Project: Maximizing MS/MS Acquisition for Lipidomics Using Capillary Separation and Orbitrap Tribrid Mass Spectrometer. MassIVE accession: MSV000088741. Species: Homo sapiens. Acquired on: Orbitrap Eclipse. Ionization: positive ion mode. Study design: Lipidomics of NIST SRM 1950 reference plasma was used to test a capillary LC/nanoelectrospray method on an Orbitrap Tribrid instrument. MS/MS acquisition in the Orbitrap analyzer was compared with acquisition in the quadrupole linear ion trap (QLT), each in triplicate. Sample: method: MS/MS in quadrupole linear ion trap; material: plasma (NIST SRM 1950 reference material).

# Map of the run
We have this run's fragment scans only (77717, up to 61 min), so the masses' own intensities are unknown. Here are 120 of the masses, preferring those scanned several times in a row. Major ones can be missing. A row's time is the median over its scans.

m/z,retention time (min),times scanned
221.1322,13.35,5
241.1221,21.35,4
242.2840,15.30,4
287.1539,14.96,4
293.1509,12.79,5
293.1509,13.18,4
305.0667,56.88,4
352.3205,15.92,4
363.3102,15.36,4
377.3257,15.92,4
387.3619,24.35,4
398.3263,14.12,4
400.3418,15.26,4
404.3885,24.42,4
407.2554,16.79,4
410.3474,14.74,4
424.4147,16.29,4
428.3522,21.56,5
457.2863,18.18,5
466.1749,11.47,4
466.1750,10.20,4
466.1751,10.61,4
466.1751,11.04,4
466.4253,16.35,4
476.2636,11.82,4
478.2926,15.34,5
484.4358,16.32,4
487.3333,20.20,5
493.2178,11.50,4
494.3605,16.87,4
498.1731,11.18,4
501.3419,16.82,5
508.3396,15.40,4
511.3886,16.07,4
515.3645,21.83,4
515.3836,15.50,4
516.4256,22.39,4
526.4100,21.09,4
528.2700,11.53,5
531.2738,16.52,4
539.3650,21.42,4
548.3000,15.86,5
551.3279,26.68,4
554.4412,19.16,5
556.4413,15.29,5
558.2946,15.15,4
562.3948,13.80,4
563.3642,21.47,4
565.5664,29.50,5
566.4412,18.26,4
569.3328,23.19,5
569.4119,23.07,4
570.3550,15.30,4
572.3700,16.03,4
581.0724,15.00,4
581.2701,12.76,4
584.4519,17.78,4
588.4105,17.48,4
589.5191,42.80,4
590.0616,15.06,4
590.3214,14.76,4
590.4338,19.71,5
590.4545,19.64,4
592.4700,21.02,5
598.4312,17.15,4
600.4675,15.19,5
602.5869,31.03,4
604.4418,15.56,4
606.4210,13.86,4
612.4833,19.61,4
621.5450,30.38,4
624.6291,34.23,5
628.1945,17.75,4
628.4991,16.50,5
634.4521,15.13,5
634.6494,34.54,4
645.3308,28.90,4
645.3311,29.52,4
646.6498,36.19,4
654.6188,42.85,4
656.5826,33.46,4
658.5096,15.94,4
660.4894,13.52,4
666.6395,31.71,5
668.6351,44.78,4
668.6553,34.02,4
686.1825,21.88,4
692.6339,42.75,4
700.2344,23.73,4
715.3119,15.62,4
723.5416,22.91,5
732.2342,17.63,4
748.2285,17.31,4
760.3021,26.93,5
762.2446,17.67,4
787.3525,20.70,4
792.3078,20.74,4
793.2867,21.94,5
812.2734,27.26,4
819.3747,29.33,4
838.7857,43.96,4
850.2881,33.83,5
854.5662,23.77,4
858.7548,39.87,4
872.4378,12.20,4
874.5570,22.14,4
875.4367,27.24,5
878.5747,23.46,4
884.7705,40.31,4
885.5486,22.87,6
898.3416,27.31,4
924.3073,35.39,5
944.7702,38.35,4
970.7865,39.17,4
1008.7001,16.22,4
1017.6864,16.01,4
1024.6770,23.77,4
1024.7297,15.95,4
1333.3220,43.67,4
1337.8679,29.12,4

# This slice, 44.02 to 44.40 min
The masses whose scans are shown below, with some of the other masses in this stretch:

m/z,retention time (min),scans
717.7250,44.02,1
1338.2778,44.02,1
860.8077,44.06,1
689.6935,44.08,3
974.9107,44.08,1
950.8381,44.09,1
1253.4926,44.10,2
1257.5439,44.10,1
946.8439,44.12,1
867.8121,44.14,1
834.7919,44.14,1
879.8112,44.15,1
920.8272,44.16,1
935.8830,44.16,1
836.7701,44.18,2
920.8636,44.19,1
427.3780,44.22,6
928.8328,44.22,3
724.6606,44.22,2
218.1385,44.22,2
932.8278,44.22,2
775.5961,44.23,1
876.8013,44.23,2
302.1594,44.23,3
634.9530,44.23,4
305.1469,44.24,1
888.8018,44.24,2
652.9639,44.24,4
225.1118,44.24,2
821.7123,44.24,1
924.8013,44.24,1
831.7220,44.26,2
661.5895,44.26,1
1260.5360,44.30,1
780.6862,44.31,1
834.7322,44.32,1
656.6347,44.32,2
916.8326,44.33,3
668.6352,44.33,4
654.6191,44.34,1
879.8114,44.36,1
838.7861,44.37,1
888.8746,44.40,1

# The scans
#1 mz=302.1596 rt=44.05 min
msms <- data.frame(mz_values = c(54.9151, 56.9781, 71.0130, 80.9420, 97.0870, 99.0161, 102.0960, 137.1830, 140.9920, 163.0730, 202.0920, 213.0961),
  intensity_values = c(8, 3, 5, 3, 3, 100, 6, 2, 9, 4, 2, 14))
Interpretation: Composition C14H24NO6+; not identified further. This scan alone may not settle the call. Some main peaks are unassigned, so the spectrum may be mixed.

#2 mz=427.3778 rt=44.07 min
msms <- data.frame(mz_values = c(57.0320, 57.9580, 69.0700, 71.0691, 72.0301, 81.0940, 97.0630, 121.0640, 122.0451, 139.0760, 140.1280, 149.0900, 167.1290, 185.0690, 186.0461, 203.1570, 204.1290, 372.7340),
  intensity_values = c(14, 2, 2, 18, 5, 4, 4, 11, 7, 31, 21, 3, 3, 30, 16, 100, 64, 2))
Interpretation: Composition C26H51O4+; not identified further. This scan alone may not settle the call. Some main peaks are unassigned, so the spectrum may be mixed.

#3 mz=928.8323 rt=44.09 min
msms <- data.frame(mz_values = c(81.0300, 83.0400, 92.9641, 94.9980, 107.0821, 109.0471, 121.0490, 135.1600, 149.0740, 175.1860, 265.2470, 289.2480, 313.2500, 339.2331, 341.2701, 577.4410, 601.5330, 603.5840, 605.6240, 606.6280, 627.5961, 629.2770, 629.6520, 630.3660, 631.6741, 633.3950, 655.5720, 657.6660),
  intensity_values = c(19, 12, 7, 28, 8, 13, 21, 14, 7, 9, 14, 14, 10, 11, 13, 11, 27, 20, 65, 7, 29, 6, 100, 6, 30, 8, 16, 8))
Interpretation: Composition C59H110NO6+; not identified further.

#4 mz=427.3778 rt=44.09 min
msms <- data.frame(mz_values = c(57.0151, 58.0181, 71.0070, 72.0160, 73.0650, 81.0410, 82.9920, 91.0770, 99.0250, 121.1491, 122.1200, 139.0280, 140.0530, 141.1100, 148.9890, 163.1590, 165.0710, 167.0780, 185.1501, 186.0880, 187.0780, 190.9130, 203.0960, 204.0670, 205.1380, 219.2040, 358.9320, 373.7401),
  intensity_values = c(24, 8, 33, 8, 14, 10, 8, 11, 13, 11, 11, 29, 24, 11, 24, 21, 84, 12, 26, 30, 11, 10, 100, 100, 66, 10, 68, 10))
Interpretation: Composition C26H51O4+; not identified further. This scan alone may not settle the call. Some main peaks are unassigned, so the spectrum may be mixed.

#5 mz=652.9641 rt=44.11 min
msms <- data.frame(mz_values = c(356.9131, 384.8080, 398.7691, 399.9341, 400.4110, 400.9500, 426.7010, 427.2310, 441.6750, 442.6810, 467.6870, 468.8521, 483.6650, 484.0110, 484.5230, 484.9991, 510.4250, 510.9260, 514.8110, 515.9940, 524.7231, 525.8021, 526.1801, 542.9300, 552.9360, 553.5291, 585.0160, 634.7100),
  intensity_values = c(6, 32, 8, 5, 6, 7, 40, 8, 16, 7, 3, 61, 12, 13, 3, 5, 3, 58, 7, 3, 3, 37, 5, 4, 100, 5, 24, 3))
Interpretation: Reads as inorganic or metal-containing ion.

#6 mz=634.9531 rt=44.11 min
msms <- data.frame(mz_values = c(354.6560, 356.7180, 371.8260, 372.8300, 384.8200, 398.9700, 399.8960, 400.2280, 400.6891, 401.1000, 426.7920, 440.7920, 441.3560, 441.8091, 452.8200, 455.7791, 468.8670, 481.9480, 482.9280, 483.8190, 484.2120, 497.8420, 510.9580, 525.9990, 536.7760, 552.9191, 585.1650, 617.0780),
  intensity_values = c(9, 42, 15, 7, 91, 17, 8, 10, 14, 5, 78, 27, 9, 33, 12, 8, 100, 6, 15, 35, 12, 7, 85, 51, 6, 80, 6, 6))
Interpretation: Reads as inorganic or metal-containing ion.

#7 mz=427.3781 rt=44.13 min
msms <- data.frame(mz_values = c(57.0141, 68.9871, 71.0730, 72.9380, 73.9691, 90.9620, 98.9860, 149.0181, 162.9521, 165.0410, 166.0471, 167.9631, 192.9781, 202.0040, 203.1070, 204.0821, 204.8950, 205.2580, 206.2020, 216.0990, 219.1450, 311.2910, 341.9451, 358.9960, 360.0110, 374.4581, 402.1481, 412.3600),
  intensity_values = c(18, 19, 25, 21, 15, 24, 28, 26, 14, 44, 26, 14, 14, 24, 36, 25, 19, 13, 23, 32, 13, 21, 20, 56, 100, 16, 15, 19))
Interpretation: Composition C26H51O4+; not identified further. This scan alone may not settle the call. Some main peaks are unassigned, so the spectrum may be mixed.

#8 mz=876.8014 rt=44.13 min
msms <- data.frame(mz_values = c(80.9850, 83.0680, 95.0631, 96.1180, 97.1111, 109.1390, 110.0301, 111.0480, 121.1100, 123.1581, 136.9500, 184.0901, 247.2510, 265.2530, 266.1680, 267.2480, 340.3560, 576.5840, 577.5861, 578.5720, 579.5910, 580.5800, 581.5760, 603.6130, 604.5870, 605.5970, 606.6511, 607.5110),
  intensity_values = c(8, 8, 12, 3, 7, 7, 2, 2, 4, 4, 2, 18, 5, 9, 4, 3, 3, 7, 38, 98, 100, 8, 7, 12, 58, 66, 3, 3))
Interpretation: Ion formula probably C55H106NO6+.

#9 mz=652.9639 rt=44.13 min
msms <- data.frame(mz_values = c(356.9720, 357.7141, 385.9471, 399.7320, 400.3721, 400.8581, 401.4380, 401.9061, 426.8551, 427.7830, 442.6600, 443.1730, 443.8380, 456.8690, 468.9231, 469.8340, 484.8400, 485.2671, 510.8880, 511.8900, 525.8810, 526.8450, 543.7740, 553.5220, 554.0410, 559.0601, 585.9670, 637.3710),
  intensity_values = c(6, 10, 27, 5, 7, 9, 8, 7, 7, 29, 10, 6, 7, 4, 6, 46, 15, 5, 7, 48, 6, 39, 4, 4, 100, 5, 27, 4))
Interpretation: Reads as inorganic or metal-containing ion.

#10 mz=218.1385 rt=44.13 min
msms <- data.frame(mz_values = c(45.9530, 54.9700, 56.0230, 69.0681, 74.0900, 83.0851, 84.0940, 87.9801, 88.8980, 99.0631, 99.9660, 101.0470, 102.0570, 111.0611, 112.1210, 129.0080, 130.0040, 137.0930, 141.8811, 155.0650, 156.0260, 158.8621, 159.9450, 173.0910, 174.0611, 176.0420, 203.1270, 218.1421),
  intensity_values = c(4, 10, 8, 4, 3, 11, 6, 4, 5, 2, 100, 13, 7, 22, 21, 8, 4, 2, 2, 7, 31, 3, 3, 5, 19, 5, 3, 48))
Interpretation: Ion formula probably C10H20NO4+. Some main peaks are unassigned, so the spectrum may be mixed.

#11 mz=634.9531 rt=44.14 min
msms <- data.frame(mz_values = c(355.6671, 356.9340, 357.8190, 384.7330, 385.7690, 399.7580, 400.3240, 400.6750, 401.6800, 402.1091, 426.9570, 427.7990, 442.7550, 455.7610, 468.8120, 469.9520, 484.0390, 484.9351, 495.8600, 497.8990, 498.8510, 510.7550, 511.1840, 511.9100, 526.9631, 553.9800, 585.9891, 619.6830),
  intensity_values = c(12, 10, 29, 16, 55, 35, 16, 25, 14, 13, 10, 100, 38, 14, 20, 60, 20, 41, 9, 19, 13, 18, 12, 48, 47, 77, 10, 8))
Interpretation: Reads as inorganic or metal-containing ion.

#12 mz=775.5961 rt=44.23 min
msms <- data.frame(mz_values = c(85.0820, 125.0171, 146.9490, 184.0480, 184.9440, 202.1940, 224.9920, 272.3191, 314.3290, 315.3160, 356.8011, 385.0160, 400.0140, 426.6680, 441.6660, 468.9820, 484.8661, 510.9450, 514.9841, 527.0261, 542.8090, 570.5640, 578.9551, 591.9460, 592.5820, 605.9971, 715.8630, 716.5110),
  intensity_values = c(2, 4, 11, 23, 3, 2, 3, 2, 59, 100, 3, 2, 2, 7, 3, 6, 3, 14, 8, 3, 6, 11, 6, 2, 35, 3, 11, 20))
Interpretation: Likely the lipid PC 34:2 (C42H80NO8P, [M+NH4]+).

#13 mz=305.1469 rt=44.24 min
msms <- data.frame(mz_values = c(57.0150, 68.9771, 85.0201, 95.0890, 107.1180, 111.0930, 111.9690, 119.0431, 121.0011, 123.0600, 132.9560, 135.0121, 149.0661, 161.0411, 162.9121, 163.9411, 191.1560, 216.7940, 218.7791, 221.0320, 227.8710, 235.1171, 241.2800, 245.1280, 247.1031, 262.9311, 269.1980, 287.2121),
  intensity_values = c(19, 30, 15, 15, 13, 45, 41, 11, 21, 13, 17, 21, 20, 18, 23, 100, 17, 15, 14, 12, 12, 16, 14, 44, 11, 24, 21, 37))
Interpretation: Ion formula probably C14H22N2NaO4+. Another ion of the same compound would help confirm this.

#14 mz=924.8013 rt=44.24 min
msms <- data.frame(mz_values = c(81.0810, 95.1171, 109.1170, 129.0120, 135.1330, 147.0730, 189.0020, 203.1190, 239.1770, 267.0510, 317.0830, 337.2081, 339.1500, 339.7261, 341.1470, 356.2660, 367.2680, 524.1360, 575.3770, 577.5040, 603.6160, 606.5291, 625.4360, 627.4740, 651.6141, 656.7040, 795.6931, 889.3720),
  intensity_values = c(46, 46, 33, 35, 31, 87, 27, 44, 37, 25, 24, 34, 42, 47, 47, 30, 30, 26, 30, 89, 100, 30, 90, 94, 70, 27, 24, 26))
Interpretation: Ion formula probably C57H107NNaO6+. Another ion of the same compound would help confirm this. Some main peaks are unassigned, so the spectrum may be mixed.

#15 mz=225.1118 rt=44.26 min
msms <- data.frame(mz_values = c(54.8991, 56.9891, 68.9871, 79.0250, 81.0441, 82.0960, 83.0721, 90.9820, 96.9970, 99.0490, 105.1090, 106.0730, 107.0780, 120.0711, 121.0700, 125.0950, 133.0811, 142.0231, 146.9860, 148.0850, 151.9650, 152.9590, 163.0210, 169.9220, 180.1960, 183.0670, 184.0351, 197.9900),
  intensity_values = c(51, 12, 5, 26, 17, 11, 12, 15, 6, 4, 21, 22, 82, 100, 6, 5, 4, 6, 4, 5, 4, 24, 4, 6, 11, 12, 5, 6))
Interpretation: Ion formula probably C12H17O4+. This scan alone may not settle the call. Some main peaks are unassigned, so the spectrum may be mixed.

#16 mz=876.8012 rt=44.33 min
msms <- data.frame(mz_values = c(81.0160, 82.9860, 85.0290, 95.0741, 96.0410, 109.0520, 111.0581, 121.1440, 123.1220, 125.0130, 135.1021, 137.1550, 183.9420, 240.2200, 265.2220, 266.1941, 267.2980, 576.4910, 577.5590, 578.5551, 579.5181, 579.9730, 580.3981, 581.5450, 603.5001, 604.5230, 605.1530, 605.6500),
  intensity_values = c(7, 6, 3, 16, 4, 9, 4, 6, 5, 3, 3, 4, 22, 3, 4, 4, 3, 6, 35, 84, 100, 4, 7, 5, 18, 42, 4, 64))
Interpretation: Ion formula probably C55H106NO6+.

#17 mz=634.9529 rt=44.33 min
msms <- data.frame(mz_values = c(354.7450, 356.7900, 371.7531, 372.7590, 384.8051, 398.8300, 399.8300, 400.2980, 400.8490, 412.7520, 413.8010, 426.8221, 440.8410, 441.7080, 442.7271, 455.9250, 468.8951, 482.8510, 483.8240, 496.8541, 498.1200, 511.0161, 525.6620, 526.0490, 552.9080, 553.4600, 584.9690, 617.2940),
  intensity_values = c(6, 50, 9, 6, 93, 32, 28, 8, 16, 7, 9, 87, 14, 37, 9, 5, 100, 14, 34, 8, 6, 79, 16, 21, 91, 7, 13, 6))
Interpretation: Reads as inorganic or metal-containing ion.

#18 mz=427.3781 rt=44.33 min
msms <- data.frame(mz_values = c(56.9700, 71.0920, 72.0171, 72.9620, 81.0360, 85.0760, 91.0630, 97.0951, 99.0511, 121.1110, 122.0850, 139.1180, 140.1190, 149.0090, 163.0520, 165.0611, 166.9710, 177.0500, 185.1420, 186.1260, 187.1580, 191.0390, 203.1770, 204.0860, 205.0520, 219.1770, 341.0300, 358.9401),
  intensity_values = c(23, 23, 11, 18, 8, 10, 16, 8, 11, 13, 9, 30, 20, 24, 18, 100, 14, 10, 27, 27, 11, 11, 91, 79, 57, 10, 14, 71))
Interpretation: Composition C26H51O4+; not identified further. This scan alone may not settle the call. Some main peaks are unassigned, so the spectrum may be mixed.

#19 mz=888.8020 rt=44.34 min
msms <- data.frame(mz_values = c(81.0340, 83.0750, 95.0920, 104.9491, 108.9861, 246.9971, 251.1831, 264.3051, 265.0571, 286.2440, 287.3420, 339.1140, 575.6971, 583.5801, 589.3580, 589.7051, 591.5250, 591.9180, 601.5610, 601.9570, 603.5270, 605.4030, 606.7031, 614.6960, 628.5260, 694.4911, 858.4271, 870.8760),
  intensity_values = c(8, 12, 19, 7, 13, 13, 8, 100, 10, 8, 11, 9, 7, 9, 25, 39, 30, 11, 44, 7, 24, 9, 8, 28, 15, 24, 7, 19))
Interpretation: Composition C56H106NO6+; not identified further. Some main peaks are unassigned, so the spectrum may be mixed.

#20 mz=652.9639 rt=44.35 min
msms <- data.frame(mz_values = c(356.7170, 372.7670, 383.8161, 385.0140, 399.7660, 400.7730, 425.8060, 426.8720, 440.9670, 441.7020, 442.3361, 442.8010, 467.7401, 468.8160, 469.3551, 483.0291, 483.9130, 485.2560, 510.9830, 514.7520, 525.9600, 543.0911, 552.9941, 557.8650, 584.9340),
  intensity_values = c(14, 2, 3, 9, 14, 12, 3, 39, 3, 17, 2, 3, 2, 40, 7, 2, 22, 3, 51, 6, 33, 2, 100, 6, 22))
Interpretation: Reads as inorganic or metal-containing ion.

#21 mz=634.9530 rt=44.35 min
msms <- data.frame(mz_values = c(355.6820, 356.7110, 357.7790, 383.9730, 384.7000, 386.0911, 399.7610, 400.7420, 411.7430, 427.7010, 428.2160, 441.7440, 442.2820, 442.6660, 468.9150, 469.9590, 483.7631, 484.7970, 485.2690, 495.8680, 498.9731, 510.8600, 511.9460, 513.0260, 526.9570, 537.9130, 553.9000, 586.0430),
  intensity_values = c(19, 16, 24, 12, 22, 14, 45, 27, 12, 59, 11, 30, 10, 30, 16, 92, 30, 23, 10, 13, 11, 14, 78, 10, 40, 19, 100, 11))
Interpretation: Reads as inorganic or metal-containing ion.

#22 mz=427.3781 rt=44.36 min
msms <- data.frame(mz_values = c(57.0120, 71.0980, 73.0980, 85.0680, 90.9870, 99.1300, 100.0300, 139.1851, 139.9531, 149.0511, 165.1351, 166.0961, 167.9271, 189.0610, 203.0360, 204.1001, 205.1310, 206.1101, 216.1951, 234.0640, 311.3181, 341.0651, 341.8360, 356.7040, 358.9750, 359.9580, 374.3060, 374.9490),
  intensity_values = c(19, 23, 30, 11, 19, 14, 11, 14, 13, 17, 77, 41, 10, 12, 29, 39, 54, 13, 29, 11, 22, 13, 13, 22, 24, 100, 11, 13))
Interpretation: Composition C26H51O4+; not identified further. This scan alone may not settle the call. Some main peaks are unassigned, so the spectrum may be mixed.

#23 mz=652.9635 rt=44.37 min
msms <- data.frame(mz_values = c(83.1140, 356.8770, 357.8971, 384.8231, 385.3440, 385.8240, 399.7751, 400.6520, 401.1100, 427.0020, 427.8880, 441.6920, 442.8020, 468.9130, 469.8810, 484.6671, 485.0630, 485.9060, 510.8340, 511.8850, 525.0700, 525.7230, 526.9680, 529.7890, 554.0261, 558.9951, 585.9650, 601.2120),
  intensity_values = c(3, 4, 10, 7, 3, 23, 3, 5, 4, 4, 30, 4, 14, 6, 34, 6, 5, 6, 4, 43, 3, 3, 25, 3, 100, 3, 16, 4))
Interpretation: Reads as inorganic or metal-containing ion.

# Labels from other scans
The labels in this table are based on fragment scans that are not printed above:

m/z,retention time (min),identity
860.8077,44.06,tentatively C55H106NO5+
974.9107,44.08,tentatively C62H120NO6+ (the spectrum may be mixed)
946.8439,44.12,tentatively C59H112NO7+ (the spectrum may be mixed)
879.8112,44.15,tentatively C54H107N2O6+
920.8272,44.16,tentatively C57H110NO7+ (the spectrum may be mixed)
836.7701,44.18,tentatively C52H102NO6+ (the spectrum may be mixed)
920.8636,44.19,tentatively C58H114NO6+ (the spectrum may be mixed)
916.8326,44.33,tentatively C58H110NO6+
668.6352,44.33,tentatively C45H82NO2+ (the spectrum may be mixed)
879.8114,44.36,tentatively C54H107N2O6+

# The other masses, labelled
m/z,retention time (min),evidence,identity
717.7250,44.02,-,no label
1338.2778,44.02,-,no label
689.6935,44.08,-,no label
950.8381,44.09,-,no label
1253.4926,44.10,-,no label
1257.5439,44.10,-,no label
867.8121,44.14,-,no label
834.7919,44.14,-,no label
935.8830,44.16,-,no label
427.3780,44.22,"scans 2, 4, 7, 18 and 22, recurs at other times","probably C26H51O4+ (the spectrum may be mixed) (perhaps background, or a peak's tail)"
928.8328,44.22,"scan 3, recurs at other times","probably C59H110NO6+ (perhaps background, or a peak's tail)"
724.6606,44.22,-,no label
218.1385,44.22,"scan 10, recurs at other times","tentatively C10H20NO4+ (the spectrum may be mixed) (perhaps background, or a peak's tail)"
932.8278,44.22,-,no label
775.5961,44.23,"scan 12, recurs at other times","likely PC 34:2, C42H80NO8P [M+NH4]+ (perhaps background, or a peak's tail)"
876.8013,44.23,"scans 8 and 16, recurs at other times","tentatively C55H106NO6+ (perhaps background, or a peak's tail)"
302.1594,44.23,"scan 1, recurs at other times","probably C14H24NO6+ (the spectrum may be mixed) (perhaps background, or a peak's tail)"
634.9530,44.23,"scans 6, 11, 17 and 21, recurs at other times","probably an inorganic or metal-containing ion (perhaps background, or a peak's tail)"
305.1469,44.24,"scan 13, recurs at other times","tentatively C14H22N2NaO4+ (perhaps background, or a peak's tail)"
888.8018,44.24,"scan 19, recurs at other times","probably C56H106NO6+ (the spectrum may be mixed) (perhaps background, or a peak's tail)"
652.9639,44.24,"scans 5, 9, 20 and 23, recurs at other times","probably an inorganic or metal-containing ion (perhaps background, or a peak's tail)"
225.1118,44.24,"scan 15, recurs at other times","tentatively C12H17O4+ (the spectrum may be mixed) (perhaps background, or a peak's tail)"
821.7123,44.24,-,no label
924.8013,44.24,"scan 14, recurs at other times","tentatively C57H107NNaO6+ (the spectrum may be mixed) (perhaps background, or a peak's tail)"
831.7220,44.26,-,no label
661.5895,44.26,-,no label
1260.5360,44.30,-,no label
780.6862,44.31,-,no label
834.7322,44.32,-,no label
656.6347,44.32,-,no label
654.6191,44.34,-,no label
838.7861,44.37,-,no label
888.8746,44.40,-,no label